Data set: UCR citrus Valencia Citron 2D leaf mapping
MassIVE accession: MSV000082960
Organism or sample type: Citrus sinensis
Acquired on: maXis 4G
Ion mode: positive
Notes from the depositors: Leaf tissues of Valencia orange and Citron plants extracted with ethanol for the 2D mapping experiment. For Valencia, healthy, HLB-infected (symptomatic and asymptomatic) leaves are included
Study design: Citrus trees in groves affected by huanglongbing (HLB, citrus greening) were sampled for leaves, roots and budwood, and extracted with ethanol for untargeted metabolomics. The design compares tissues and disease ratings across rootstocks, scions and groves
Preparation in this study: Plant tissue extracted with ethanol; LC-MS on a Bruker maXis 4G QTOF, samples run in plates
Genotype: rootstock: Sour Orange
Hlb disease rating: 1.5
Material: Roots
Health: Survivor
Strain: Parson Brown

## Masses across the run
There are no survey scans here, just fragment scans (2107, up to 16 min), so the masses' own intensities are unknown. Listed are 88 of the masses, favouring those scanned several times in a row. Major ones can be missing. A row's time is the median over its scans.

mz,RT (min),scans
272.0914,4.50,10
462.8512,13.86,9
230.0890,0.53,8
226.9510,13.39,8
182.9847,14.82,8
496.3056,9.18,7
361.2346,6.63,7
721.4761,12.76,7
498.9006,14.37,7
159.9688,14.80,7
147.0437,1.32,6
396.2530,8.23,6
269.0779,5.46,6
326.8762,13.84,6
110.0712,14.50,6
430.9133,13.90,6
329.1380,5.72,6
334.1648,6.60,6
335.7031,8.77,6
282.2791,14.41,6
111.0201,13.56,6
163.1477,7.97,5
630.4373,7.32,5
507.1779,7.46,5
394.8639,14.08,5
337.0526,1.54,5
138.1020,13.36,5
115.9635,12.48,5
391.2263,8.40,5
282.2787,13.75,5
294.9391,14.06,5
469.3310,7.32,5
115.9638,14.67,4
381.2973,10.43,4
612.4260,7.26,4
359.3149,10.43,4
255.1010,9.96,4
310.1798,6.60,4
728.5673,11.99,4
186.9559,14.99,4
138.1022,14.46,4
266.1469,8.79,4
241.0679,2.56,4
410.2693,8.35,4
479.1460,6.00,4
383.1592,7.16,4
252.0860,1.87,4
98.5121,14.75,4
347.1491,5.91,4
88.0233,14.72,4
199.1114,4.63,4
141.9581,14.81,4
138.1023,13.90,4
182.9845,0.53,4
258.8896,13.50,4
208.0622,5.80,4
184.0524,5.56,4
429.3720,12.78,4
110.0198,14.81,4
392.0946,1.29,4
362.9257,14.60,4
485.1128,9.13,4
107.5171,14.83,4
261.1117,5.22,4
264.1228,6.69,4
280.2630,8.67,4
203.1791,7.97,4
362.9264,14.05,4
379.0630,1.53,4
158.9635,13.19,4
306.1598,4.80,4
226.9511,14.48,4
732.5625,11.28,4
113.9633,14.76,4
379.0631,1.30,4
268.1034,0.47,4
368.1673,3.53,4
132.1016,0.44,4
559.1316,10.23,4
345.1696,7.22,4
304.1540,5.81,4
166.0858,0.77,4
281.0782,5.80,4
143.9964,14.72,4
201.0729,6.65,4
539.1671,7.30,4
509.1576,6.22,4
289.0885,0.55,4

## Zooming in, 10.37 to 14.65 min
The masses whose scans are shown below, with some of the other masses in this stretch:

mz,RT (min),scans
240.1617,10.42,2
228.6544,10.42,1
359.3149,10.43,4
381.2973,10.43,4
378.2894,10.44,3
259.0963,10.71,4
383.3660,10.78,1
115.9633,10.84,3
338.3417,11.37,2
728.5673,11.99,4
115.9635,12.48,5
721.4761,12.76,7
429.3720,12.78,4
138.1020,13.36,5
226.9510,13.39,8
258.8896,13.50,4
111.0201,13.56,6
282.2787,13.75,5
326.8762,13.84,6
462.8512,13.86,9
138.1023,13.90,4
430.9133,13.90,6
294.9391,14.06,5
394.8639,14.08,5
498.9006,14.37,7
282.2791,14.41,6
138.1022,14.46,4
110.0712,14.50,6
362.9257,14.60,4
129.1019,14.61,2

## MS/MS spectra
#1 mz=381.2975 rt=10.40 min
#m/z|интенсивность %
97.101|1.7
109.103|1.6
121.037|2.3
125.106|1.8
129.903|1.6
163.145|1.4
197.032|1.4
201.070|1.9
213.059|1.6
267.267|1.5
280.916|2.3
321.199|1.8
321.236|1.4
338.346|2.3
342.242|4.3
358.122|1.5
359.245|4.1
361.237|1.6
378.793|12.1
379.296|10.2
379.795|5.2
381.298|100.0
The ion is C21H42NaO4+. This ion alone may not settle the call.

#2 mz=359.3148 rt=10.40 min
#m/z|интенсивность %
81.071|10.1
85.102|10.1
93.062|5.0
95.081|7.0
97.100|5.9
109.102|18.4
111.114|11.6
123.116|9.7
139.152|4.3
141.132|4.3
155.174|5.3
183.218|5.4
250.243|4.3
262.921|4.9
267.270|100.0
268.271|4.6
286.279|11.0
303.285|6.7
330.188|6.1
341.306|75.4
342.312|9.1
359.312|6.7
Tentatively the lipid MG 18:0 (C21H42O4, [M+H]+). Confidence 0.64.
Peak formulas, by exact mass:
81.071 = C6H9+
85.102 = C6H13+
97.100 = C7H13+
109.102 = C8H13+
123.116 = C9H15+
267.270 = C18H35O+ (loss of C3H8O3)
341.306 = C21H41O3+ (loss of H2O)
359.312 = C21H43O4+ precursor

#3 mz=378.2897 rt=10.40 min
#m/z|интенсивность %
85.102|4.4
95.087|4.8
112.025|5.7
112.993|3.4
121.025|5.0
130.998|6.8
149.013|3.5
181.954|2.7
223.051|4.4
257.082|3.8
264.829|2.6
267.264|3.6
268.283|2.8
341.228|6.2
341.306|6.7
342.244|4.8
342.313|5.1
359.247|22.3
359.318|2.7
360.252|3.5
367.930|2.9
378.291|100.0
Neutral losses: HCl to 342.313. Fragments with one fitting formula: 85.102 C6H13+.

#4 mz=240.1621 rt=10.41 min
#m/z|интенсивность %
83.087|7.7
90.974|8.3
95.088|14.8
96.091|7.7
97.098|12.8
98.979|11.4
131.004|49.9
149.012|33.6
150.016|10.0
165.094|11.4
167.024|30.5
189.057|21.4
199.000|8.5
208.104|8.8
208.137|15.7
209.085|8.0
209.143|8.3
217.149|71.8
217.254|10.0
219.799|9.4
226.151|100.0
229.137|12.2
Neutral losses: CH4O to 208.137. Fragments with one fitting formula: 83.087 C6H11+.

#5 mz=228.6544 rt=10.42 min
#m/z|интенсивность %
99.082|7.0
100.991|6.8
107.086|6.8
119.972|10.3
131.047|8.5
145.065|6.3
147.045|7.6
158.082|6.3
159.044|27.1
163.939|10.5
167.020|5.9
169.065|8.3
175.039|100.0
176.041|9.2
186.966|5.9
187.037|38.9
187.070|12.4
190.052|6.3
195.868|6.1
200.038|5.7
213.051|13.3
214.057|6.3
No confident match or formula.

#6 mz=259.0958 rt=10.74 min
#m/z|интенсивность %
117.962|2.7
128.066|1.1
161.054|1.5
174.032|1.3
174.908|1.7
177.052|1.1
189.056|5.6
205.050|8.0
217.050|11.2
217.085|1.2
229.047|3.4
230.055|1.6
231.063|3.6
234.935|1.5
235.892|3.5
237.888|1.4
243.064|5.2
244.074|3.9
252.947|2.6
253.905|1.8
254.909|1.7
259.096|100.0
Likely formula C15H14O4 ([M+H]+, ion C15H15O4+). Confidence 0.86.
Structure candidates for C15H14O4 [M+H]+, most likely first:
Ptaeroxylin, CC1=CCc2c(cc3oc(C)cc(=O)c3c2O)OC1, p=0.31
CC1=CCc2c(cc(O)c3c(=O)cc(C)oc23)OC1, p=0.07
none of these, p=0.62
Peak formulas, by exact mass:
205.050 = C11H9O4+ (loss of C4H6)
217.050 = C12H9O4+ (loss of C3H6)
217.085 = C13H13O3+ (loss of C2H2O)
229.047 = C13H9O4+ (loss of C2H6)
231.063 = C13H11O4+ (loss of C2H4)
243.064 = C14H11O4+ (loss of CH4)
259.096 = C15H15O4+ precursor

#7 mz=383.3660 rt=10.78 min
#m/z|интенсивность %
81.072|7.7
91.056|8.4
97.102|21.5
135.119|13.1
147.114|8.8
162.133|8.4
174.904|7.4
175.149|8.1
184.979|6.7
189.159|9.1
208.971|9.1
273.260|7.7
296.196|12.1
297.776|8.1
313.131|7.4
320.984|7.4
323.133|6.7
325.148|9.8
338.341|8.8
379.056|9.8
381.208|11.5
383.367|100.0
Best ion formula, uncertain: C28H47+. A better scan would help confirm this.

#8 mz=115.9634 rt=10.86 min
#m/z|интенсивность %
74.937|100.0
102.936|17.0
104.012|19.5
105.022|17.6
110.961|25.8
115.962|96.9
Reads as inorganic or metal-containing ion. Confidence 0.80.

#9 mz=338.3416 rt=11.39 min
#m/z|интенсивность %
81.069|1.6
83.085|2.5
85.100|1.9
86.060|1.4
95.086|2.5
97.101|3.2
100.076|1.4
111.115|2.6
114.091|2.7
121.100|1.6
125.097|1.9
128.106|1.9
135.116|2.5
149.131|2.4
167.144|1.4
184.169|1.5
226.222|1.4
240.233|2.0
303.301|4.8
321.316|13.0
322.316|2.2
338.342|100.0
Likely formula C22H43NO ([M+H]+, ion C22H44NO+). Confidence 0.97. Class: Fatty Acyls.
Peak formulas, by exact mass:
81.069 = C6H9+
83.085 = C6H11+
85.100 = C6H13+
86.060 = C4H8NO+
95.086 = C7H11+
97.101 = C7H13+
100.076 = C5H10NO+
111.115 = C8H15+
114.091 = C6H12NO+
125.097 = C8H13O+
128.106 = C7H14NO+
135.116 = C10H15+
167.144 = C11H19O+
184.169 = C11H22NO+
240.233 = C15H30NO+ (loss of C7H14)
321.316 = C22H41O+ (loss of NH3)
338.342 = C22H44NO+ precursor

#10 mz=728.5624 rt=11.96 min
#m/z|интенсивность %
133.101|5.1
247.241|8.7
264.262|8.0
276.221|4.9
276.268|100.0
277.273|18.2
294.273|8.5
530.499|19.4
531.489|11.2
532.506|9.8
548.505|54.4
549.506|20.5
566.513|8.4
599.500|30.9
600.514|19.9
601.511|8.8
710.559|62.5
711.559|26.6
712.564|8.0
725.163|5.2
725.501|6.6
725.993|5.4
Lipid HexCer 35:2;O3 (C41H77NO9, [M+H]+); chains and positions are not fixed. Confidence 0.94.
Peak formulas, by exact mass:
133.101 = C10H13+
247.241 = C18H31+
276.268 = C19H34N+
531.489 = C39H63+
532.506 = C35H66NO2+
548.505 = C35H66NO3+
566.513 = C35H68NO4+
599.500 = C39H67O4+
600.514 = C35H70NO6+
710.559 = C41H76NO8+ (loss of H2O)

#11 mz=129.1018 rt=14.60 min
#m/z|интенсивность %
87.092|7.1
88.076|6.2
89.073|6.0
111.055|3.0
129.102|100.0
The ion is C6H13N2O+. Confidence 1.00.
Peak formulas, by exact mass:
87.092 = C4H11N2+ (loss of C2H2O)
88.076 = C4H10NO+ (loss of C2H3N)
129.102 = C6H13N2O+ precursor

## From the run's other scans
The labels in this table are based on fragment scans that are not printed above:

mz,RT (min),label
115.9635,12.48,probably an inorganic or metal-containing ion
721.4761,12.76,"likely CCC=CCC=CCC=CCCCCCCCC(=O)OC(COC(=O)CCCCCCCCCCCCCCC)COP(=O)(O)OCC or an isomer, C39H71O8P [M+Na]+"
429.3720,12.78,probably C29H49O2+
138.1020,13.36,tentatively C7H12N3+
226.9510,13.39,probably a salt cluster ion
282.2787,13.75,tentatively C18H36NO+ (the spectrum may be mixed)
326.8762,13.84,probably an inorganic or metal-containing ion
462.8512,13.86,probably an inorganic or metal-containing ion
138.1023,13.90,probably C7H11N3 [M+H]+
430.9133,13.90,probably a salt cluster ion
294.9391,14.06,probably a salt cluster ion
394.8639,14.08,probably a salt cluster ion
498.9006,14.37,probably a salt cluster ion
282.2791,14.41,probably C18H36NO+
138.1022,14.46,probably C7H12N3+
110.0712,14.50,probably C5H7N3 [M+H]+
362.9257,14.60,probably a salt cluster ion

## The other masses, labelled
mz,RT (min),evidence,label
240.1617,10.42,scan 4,unlabelled
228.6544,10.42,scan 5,unlabelled
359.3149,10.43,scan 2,"tentatively MG 18:0, C21H42O4 [M+H]+"
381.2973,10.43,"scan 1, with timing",probably [M+Na]+ of the molecule that gives 359.3149 (tentatively MG 18:0)
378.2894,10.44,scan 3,unlabelled
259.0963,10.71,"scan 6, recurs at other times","probably C15H14O4 [M+H]+ (perhaps background, or a peak's tail)"
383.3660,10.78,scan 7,tentatively C28H47+
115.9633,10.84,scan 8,probably an inorganic or metal-containing ion
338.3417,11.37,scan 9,probably C22H43NO [M+H]+
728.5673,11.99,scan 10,"HexCer 35:2;O3, C41H77NO9 [M+H]+"
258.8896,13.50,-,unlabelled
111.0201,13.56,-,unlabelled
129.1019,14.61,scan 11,C6H13N2O+

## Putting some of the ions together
- At 10.43 min, 2 masses probably come from one molecule, tentatively MG 18:0 (C21H42O4): 359.3149 [M+H]+ and 381.2973 [M+Na]+.